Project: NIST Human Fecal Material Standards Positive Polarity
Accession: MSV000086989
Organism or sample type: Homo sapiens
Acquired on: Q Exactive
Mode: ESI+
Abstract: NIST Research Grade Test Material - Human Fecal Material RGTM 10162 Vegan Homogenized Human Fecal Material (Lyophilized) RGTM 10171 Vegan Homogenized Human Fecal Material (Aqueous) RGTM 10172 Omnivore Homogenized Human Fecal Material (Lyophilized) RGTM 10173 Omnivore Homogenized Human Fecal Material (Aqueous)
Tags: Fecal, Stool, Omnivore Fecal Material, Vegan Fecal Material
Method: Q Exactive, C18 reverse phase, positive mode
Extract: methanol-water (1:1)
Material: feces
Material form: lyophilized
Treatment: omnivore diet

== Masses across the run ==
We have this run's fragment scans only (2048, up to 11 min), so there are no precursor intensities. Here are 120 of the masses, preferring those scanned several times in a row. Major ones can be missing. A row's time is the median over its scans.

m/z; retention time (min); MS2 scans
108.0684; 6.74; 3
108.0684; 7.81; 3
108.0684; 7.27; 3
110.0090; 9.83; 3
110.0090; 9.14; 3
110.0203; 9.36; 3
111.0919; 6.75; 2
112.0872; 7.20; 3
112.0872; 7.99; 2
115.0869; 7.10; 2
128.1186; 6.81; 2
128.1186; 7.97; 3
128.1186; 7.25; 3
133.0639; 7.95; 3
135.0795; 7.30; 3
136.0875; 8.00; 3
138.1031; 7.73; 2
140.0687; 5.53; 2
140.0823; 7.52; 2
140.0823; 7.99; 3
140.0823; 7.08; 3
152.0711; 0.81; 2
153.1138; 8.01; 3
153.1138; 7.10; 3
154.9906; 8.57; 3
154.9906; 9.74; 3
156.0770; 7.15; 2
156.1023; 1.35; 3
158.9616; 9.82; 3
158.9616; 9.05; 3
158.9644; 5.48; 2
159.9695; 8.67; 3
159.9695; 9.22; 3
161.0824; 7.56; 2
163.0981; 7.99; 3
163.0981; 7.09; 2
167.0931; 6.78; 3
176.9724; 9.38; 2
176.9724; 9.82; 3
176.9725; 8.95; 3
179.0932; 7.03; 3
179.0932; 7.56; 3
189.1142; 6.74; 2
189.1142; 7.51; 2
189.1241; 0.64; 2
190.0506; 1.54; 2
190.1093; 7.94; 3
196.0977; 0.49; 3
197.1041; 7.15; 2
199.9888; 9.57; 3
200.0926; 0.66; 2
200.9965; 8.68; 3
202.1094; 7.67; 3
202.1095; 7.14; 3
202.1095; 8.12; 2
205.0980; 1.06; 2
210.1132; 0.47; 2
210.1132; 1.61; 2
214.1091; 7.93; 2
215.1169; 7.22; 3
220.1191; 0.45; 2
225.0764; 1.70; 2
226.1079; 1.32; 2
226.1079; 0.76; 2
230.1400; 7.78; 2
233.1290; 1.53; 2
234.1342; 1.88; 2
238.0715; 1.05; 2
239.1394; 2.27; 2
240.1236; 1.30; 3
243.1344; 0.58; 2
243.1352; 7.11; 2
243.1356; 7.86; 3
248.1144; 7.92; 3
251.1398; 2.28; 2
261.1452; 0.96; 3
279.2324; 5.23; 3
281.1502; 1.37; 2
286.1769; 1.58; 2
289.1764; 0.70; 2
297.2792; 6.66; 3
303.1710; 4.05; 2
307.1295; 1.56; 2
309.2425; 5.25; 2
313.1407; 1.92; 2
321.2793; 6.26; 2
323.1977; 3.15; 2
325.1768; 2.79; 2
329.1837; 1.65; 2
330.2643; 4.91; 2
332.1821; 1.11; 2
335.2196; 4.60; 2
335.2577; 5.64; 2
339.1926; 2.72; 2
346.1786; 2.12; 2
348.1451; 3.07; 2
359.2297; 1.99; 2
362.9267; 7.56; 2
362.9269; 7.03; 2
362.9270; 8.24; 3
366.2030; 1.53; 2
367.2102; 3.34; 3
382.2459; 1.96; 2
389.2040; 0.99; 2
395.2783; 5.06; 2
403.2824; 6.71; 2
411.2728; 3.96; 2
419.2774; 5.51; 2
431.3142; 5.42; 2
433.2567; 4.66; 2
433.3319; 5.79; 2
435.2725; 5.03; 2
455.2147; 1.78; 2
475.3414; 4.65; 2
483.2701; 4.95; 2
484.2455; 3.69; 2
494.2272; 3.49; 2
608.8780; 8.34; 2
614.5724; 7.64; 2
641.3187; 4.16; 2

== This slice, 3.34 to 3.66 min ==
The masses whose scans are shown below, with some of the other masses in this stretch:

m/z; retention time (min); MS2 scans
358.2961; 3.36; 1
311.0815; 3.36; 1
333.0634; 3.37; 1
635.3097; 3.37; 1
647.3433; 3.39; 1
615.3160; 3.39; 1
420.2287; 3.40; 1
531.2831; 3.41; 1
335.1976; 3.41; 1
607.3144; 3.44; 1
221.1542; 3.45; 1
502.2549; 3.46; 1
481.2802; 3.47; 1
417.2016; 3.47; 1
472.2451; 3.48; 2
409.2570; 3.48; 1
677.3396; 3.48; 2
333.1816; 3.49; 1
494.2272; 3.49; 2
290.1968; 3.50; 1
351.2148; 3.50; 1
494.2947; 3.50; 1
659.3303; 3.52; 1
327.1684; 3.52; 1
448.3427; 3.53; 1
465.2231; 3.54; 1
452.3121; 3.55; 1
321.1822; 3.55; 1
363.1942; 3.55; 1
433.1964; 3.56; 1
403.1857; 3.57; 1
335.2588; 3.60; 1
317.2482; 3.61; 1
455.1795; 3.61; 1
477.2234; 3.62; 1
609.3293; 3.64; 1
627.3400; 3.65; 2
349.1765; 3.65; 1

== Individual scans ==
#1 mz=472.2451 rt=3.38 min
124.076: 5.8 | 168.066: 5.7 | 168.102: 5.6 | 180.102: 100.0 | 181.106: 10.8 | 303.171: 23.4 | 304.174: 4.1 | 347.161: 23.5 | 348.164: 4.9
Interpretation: Fragments with one fitting formula: 168.066 C8H10NO3+, 124.076 C7H10NO+. Candidate ion formulas, none certain: C25H34N3O6+, score 0.46. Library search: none.

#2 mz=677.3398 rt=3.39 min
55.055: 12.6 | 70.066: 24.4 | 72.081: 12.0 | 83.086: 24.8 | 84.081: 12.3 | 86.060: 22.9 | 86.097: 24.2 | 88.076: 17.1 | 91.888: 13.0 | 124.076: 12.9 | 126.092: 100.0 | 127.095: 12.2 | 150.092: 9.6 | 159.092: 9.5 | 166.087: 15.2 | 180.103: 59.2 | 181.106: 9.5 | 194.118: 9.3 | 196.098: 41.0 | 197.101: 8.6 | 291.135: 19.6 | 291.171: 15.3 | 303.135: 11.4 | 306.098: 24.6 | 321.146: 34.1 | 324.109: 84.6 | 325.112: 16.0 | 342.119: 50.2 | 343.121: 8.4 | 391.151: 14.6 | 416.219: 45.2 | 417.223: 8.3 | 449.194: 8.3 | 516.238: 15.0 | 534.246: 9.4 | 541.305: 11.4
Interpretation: Fragments with one fitting formula: 159.092 C10H11N2+, 150.092 C9H12NO+, 126.092 C7H12NO+, 124.076 C7H10NO+, 88.076 C4H10NO+, 86.097 C5H12N+, 86.060 C4H8NO+, 84.081 C5H10N+, 83.086 C6H11+, 72.081 C4H10N+, 70.066 C4H8N+, 55.055 C4H7+. No confident formula. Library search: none.

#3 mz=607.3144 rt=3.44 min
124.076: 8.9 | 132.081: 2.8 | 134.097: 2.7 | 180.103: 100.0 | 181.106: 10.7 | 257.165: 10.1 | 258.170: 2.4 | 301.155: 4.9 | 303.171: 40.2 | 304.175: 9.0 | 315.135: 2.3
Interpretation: Tentative composition C33H43N4O7+. Class: Tetrapyrroles and derivatives.
Peaks:
303.171 = C17H23N2O3+
301.155 = C17H21N2O3+
257.165 = C16H21N2O+
180.103 = C10H14NO2+
124.076 = C7H10NO+

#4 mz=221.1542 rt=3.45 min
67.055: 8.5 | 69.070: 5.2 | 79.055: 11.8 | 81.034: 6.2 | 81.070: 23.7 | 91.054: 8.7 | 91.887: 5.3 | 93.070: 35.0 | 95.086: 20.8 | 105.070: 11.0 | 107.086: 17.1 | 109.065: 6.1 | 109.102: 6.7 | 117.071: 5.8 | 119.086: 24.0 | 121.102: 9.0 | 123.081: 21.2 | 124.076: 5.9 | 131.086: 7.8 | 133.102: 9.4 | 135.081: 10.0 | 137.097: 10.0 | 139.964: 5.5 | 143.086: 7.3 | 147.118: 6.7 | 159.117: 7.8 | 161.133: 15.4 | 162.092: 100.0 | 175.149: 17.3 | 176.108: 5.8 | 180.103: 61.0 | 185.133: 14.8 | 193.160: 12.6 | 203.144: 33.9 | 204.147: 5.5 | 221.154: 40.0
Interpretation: Composition C14H21O2+; not identified further.
Peaks:
221.154 = precursor
203.144 = C14H19O+ loss of H2O
193.160 = C13H21O+ loss of CO
185.133 = C14H17+ loss of 2 H2O
175.149 = C13H19+ loss of CH2O2
161.133 = C12H17+ loss of C2H4O2
159.117 = C12H15+ loss of C2H6O2
147.118 = C11H15+ loss of C3H6O2
143.086 = C11H11+
137.097 = C9H13O+ loss of C5H8O
135.081 = C9H11O+ loss of C5H10O
133.102 = C10H13+ loss of C4H8O2
131.086 = C10H11+ loss of C4H10O2
123.081 = C8H11O+ loss of C6H10O
121.102 = C9H13+
119.086 = C9H11+
117.071 = C9H9+
109.102 = C8H13+
109.065 = C7H9O+
107.086 = C8H11+
105.070 = C8H9+
95.086 = C7H11+
93.070 = C7H9+
91.054 = C7H7+
81.070 = C6H9+
81.034 = C5H5O+
79.055 = C6H7+
69.070 = C5H9+
67.055 = C5H7+

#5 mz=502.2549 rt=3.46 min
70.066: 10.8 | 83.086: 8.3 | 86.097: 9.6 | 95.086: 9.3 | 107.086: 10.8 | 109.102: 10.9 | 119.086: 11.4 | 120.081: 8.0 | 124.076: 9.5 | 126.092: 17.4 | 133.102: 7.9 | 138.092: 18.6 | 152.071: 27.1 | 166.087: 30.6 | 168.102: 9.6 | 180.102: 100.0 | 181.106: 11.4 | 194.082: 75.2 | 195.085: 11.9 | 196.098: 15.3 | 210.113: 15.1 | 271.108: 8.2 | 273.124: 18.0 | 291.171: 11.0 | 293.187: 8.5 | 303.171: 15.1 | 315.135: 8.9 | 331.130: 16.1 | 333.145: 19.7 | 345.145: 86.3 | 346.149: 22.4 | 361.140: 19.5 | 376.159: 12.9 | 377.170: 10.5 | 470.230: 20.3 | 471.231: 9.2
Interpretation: Mass differences fit CH4O to 470.230. Fragments with one fitting formula: 152.071 C8H10NO2+, 138.092 C8H12NO+, 133.102 C10H13+, 126.092 C7H12NO+, 124.076 C7H10NO+, 120.081 C8H10N+, 119.086 C9H11+, 109.102 C8H13+, 107.086 C8H11+, 95.086 C7H11+, 86.097 C5H12N+, 83.086 C6H11+, 70.066 C4H8N+. No confident formula. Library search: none.

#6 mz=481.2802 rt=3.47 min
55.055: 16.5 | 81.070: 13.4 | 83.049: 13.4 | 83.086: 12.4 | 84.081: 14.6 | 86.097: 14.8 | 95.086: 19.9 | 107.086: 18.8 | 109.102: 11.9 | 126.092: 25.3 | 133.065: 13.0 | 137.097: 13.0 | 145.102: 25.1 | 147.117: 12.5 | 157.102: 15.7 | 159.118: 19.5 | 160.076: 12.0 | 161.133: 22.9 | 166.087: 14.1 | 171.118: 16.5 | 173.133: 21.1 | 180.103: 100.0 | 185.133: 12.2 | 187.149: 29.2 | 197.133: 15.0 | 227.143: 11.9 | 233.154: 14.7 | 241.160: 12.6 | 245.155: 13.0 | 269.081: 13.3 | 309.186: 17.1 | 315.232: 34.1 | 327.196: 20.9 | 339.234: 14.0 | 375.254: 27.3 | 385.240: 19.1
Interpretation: Fragments with one fitting formula: 173.133 C13H17+, 171.118 C13H15+, 161.133 C12H17+, 159.118 C12H15+, 157.102 C12H13+, 147.117 C11H15+, 145.102 C11H13+, 137.097 C9H13O+, 126.092 C7H12NO+, 109.102 C8H13+, 107.086 C8H11+, 95.086 C7H11+, 86.097 C5H12N+, 84.081 C5H10N+, 83.086 C6H11+, 83.049 C5H7O+, 81.070 C6H9+, 55.055 C4H7+. No confident formula. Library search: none.

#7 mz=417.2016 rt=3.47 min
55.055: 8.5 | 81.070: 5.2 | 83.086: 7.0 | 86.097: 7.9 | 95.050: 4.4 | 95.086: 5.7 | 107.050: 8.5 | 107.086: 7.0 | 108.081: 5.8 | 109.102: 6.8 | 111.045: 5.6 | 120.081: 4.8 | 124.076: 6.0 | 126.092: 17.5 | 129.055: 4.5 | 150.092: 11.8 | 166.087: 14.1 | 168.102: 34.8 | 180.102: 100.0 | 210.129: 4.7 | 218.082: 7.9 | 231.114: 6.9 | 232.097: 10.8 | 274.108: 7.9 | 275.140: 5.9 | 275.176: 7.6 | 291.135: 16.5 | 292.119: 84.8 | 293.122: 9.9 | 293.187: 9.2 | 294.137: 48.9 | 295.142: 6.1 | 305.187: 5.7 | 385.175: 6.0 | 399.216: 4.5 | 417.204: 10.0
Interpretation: Fragments with one fitting formula: 150.092 C9H12NO+, 126.092 C7H12NO+, 124.076 C7H10NO+, 111.045 C6H7O2+, 109.102 C8H13+, 108.081 C7H10N+, 107.086 C8H11+, 107.050 C7H7O+, 95.086 C7H11+, 86.097 C5H12N+, 83.086 C6H11+, 81.070 C6H9+, 55.055 C4H7+. No confident formula. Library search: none.

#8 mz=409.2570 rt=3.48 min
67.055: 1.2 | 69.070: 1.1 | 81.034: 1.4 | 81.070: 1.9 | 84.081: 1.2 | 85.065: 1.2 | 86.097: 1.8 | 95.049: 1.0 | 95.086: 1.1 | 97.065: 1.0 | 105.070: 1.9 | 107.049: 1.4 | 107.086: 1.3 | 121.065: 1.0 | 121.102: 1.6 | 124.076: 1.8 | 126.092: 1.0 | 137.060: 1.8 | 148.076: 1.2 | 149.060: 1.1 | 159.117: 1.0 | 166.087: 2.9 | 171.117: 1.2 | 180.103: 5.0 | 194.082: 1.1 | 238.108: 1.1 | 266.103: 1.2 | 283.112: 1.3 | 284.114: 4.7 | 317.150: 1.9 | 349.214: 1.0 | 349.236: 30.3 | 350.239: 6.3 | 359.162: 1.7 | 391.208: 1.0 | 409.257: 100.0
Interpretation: Likely formula C21H38O6 ([M+Na]+, ion C21H38NaO6+).
Peaks:
409.257 = precursor
349.236 = C19H34NaO4+ loss of C2H4O2
137.060 = C8H9O2+
121.102 = C9H13+
107.086 = C8H11+
107.049 = C7H7O+
105.070 = C8H9+
85.065 = C5H9O+
81.070 = C6H9+
81.034 = C5H5O+
67.055 = C5H7+

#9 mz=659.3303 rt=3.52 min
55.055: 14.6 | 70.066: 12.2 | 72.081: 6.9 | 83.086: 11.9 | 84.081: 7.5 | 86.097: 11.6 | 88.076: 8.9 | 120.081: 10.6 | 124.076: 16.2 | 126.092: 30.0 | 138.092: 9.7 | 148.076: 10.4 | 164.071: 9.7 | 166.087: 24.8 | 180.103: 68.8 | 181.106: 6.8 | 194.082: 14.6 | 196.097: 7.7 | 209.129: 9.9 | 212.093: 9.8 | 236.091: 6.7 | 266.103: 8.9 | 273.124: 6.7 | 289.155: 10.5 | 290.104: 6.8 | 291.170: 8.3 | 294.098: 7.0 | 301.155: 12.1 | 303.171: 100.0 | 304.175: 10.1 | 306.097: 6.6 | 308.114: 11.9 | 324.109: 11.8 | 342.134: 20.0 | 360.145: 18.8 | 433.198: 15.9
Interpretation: Fragments with one fitting formula: 138.092 C8H12NO+, 126.092 C7H12NO+, 124.076 C7H10NO+, 120.081 C8H10N+, 88.076 C4H10NO+, 86.097 C5H12N+, 84.081 C5H10N+, 83.086 C6H11+, 72.081 C4H10N+, 70.066 C4H8N+, 55.055 C4H7+. Candidate ion formulas, none certain: C33H47N4O10+, score 0.09. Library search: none.

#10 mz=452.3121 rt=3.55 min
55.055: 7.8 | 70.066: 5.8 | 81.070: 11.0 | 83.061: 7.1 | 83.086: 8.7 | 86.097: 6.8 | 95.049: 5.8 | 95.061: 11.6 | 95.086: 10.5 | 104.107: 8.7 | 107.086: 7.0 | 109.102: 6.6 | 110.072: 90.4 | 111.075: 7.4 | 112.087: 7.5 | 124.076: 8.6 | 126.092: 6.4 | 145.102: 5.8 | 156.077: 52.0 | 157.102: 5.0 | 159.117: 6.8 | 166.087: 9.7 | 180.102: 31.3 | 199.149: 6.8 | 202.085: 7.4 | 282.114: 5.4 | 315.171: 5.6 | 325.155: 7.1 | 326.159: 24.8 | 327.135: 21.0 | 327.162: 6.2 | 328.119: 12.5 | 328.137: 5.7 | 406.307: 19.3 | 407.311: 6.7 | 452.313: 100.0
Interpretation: Likely formula C24H41N3O5 ([M+H]+, ion C24H42N3O5+).
Peaks:
452.313 = precursor
406.307 = C23H40N3O3+ loss of CH2O2
199.149 = C15H19+
180.102 = C10H14NO2+
166.087 = C9H12NO2+
159.117 = C12H15+
157.102 = C12H13+
156.077 = C6H10N3O2+
145.102 = C11H13+
126.092 = C7H12NO+
124.076 = C7H10NO+
112.087 = C5H10N3+
110.072 = C5H8N3+
109.102 = C8H13+
107.086 = C8H11+
104.107 = C5H14NO+
95.086 = C7H11+
95.061 = C5H7N2+
95.049 = C6H7O+
86.097 = C5H12N+
83.086 = C6H11+
83.061 = C4H7N2+
81.070 = C6H9+
70.066 = C4H8N+
55.055 = C4H7+
Chance of each structure for C24H41N3O5 [M+H]+:
O=C(CCCCCCCC1OC1CCCCCCCCO)NC(Cc1cnc[nH]1)C(=O)O (in silico), p=8%
O=C(O)CCCCCCCCCCCCCCCCC(=O)NC(Cc1cnc[nH]1)C(=O)O (in silico), p=8%
something else, p=84%

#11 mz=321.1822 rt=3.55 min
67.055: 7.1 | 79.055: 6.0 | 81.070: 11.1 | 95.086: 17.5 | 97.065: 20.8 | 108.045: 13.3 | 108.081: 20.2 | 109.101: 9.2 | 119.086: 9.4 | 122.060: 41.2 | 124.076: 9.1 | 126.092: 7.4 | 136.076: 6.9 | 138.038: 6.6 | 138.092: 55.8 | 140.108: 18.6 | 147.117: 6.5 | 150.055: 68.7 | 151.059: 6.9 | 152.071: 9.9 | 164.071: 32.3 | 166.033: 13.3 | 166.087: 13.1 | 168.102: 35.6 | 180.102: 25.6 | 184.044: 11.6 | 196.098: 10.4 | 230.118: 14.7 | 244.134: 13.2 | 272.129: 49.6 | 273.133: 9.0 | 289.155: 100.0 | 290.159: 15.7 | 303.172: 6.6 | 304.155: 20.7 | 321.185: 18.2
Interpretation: Tentative composition C17H25N2O4+. This scan alone may not settle the call.
Peaks:
321.185 = precursor
304.155 = C17H22NO4+ loss of NH3
303.172 = C17H23N2O3+ loss of H2O
289.155 = C16H21N2O3+ loss of CH4O
272.129 = C16H18NO3+
244.134 = C15H18NO2+ loss of C2H7NO2
230.118 = C14H16NO2+ loss of C3H9NO2
196.098 = C10H14NO3+
180.102 = C10H14NO2+
168.102 = C9H14NO2+
166.087 = C9H12NO2+
164.071 = C9H10NO2+
152.071 = C8H10NO2+
150.055 = C8H8NO2+
147.117 = C11H15+
140.108 = C8H14NO+
138.092 = C8H12NO+
136.076 = C8H10NO+
126.092 = C7H12NO+
124.076 = C7H10NO+
122.060 = C7H8NO+
119.086 = C9H11+
109.101 = C8H13+
108.081 = C7H10N+
108.045 = C6H6NO+
97.065 = C6H9O+
95.086 = C7H11+
81.070 = C6H9+
79.055 = C6H7+
67.055 = C5H7+

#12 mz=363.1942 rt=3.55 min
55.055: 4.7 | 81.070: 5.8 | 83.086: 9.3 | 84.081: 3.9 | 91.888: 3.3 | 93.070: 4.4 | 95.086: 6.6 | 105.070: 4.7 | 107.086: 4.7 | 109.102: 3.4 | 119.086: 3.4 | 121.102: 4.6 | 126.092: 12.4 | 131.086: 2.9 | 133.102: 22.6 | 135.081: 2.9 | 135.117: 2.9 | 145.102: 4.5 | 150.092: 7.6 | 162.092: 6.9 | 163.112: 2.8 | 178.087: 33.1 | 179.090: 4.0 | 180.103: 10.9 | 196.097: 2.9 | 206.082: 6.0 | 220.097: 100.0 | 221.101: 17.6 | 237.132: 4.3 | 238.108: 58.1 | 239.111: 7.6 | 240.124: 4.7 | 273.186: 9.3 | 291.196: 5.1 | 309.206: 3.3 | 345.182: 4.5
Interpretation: Likely formula C19H26N2O5 ([M+H]+, ion C19H27N2O5+).
Peaks:
345.182 = C19H25N2O4+ loss of H2O
291.196 = C18H27O3+ loss of CN2O2
273.186 = C18H25O2+ loss of CH2N2O3
240.124 = C12H18NO4+
238.108 = C12H16NO4+
220.097 = C12H14NO3+
206.082 = C11H12NO3+
180.103 = C10H14NO2+
178.087 = C10H12NO2+
162.092 = C10H12NO+
150.092 = C9H12NO+
145.102 = C11H13+
133.102 = C10H13+
126.092 = C7H12NO+
121.102 = C9H13+
107.086 = C8H11+
105.070 = C8H9+
95.086 = C7H11+
93.070 = C7H9+
83.086 = C6H11+
81.070 = C6H9+
55.055 = C4H7+

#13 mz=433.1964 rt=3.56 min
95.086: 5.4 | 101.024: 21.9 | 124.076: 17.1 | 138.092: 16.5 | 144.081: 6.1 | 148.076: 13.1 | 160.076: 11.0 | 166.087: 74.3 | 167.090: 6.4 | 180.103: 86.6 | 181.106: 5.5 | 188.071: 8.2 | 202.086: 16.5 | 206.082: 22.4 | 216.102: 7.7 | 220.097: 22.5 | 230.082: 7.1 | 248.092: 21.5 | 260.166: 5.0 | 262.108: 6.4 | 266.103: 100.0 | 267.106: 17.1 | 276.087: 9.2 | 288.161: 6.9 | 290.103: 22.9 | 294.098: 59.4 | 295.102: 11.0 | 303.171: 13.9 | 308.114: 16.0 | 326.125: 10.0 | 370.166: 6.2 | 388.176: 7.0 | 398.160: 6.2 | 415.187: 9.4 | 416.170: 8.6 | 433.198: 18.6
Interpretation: Tentative composition C22H29N2O7+. This scan alone may not settle the call.
Peaks:
433.198 = precursor
416.170 = C22H26NO7+ loss of NH3
415.187 = C22H27N2O6+ loss of H2O
398.160 = C22H24NO6+ loss of H2O + NH3
388.176 = C21H26NO6+ loss of CH3NO
370.166 = C21H24NO5+ loss of CH5NO2
326.125 = C15H20NO7+
308.114 = C15H18NO6+
303.171 = C17H23N2O3+
294.098 = C14H16NO6+
290.103 = C15H16NO5+
288.161 = C17H22NO3+
276.087 = C14H14NO5+
266.103 = C13H16NO5+
262.108 = C14H16NO4+
260.166 = C16H22NO2+
248.092 = C13H14NO4+
230.082 = C13H12NO3+
220.097 = C12H14NO3+
216.102 = C13H14NO2+
206.082 = C11H12NO3+
202.086 = C12H12NO2+
188.071 = C11H10NO2+
180.103 = C10H14NO2+
166.087 = C9H12NO2+
160.076 = C10H10NO+
148.076 = C9H10NO+
144.081 = C10H10N+
138.092 = C8H12NO+
124.076 = C7H10NO+
101.024 = C4H5O3+
95.086 = C7H11+

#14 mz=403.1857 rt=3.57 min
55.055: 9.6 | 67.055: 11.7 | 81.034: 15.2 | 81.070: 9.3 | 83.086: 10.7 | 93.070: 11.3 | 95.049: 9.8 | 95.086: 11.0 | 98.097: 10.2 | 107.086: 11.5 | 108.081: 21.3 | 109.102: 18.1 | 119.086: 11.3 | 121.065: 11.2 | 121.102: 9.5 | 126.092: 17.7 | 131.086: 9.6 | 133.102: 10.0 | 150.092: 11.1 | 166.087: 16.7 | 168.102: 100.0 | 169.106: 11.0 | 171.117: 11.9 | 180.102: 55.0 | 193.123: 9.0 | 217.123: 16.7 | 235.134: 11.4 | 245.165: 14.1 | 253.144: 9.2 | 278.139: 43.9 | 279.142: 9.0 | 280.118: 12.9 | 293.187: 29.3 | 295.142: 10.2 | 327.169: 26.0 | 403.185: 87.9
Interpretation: Fragments with one fitting formula: 171.117 C13H15+, 150.092 C9H12NO+, 133.102 C10H13+, 131.086 C10H11+, 126.092 C7H12NO+, 121.102 C9H13+, 121.065 C8H9O+, 119.086 C9H11+, 109.102 C8H13+, 108.081 C7H10N+, 107.086 C8H11+, 98.097 C6H12N+, 95.086 C7H11+, 95.049 C6H7O+, 93.070 C7H9+, 83.086 C6H11+, 81.070 C6H9+, 81.034 C5H5O+, 67.055 C5H7+, 55.055 C4H7+. No confident formula. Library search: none.

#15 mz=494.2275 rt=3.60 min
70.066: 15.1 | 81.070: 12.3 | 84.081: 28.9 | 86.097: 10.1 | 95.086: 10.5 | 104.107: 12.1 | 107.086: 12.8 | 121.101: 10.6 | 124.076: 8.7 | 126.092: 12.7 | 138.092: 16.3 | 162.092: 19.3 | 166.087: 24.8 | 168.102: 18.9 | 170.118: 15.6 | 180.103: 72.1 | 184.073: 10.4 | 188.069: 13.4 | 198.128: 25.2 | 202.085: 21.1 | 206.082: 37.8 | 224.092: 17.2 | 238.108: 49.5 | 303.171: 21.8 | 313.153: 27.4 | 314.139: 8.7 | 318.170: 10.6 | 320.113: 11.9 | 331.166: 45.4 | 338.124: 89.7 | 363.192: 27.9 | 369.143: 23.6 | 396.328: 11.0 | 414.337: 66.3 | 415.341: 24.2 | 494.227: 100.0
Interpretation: Likely formula C25H33N3O6 ([M+Na]+, ion C25H33N3NaO6+). Class: Tetrapyrroles and derivatives. This ion alone may not settle the call.
Peaks:
494.227 = precursor
369.143 = C18H22N2NaO5+
363.192 = C19H27N2O5+
338.124 = C17H19N2NaO4+•
331.166 = C18H23N2O4+
320.113 = C16H18NO6+
314.139 = C18H20NO4+
313.153 = C16H22N2NaO3+
303.171 = C17H23N2O3+
238.108 = C12H16NO4+
224.092 = C11H14NO4+
206.082 = C11H12NO3+
202.085 = C10H13NNaO2+
198.128 = C14H16N+
188.069 = C9H11NNaO2+
180.103 = C10H14NO2+
170.118 = C9H16NO2+
168.102 = C9H14NO2+
166.087 = C9H12NO2+
162.092 = C10H12NO+
138.092 = C8H12NO+
126.092 = C7H12NO+
124.076 = C7H10NO+
121.101 = C9H13+
107.086 = C8H11+
104.107 = C5H14NO+
95.086 = C7H11+
86.097 = C5H12N+
84.081 = C5H10N+
81.070 = C6H9+
70.066 = C4H8N+

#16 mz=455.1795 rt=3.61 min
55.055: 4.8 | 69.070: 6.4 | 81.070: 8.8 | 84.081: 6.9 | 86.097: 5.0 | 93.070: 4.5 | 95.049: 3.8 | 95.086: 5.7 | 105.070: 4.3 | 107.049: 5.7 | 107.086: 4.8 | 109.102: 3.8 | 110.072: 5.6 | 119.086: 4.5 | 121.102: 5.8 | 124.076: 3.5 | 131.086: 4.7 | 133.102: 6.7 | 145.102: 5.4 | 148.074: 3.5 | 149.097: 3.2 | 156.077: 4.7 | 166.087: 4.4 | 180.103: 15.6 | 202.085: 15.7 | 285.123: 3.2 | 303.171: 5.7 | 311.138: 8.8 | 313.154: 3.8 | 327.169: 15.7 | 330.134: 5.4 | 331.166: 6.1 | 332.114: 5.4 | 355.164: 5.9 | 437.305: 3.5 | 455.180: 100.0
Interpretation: Likely formula C22H28N2O7 ([M+Na]+, ion C22H28N2NaO7+).
Peaks:
455.180 = precursor
355.164 = C18H24N2NaO4+
332.114 = C17H18NO6+
331.166 = C18H23N2O4+
330.134 = C18H20NO5+
327.169 = C17H24N2NaO3+
313.154 = C16H22N2NaO3+
311.138 = C16H20N2NaO3+
303.171 = C17H23N2O3+
285.123 = C16H17N2O3+
202.085 = C10H13NNaO2+
180.103 = C10H14NO2+
166.087 = C9H12NO2+
149.097 = C10H13O+
148.074 = C7H11NNaO+
145.102 = C11H13+
133.102 = C10H13+
131.086 = C10H11+
124.076 = C7H10NO+
121.102 = C9H13+
119.086 = C9H11+
109.102 = C8H13+
107.086 = C8H11+
107.049 = C7H7O+
105.070 = C8H9+
95.086 = C7H11+
95.049 = C6H7O+
93.070 = C7H9+
86.097 = C5H12N+
84.081 = C5H10N+
81.070 = C6H9+
69.070 = C5H9+
55.055 = C4H7+

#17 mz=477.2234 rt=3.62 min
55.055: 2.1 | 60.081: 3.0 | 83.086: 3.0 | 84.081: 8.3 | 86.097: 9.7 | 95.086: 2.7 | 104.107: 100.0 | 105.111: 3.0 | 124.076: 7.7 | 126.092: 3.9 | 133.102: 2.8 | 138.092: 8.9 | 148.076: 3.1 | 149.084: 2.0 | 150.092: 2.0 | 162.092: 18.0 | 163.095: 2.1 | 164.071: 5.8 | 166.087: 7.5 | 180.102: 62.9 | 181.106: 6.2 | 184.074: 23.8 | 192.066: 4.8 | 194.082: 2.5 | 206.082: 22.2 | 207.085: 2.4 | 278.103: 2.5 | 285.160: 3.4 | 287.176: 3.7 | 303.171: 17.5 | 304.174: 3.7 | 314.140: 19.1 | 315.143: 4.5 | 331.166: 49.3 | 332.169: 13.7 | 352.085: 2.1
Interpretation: Mass differences fit C6H10O4 to 331.166. Fragments with one fitting formula: 138.092 C8H12NO+, 124.076 C7H10NO+, 104.107 C5H14NO+, 86.097 C5H12N+, 84.081 C5H10N+. No confident formula. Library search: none.

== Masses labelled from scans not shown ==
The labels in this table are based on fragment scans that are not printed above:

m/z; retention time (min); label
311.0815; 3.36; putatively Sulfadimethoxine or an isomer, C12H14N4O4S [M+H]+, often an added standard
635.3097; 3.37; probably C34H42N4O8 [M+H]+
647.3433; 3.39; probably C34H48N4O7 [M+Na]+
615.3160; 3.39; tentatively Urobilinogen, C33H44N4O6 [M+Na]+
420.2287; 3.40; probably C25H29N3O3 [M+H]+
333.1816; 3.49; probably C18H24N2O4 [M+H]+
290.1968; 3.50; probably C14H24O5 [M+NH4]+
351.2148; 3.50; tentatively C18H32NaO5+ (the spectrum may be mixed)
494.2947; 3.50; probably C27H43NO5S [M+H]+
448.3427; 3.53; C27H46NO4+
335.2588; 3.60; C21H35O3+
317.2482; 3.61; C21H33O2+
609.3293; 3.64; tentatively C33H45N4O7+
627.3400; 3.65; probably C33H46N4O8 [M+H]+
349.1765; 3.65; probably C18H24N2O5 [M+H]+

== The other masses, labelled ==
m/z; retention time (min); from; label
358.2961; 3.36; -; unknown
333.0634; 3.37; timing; probably [M+Na]+ of the molecule that gives 311.0815 (putatively Sulfadimethoxine or an isomer), often an added standard
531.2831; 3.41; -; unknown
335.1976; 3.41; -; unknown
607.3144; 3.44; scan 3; tentatively C33H43N4O7+
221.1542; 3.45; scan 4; C14H21O2+
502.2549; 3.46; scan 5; unknown
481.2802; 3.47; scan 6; unknown
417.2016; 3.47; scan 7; unknown
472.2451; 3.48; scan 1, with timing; probably [M+H]+ of the molecule that gives 494.2272 (C25H33N3O6)
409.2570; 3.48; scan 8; probably C21H38O6 [M+Na]+
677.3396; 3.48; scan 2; unknown
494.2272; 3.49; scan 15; probably C25H33N3O6 [M+Na]+
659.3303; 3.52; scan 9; unknown
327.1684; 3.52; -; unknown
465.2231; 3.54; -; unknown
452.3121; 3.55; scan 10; probably C24H41N3O5 [M+H]+
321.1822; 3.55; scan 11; tentatively C17H25N2O4+
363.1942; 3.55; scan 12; probably C19H26N2O5 [M+H]+
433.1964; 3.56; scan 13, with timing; probably [M+H]+ of the molecule that gives 455.1795 (C22H28N2O7)
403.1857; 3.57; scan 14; unknown
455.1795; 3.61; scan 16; probably C22H28N2O7 [M+Na]+
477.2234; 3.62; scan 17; unknown

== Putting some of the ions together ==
- At 3.36 min, 2 masses probably come from one molecule, putatively Sulfadimethoxine or an isomer (C12H14N4O4S), often an added standard: 311.0815 [M+H]+ and 333.0634 [M+Na]+.
- At 3.49 min, 2 masses probably come from one molecule, C25H33N3O6: 494.2272 [M+Na]+ and 472.2451 [M+H]+.
- At 3.61 min, 2 masses probably come from one molecule, C22H28N2O7: 455.1795 [M+Na]+ and 433.1964 [M+H]+.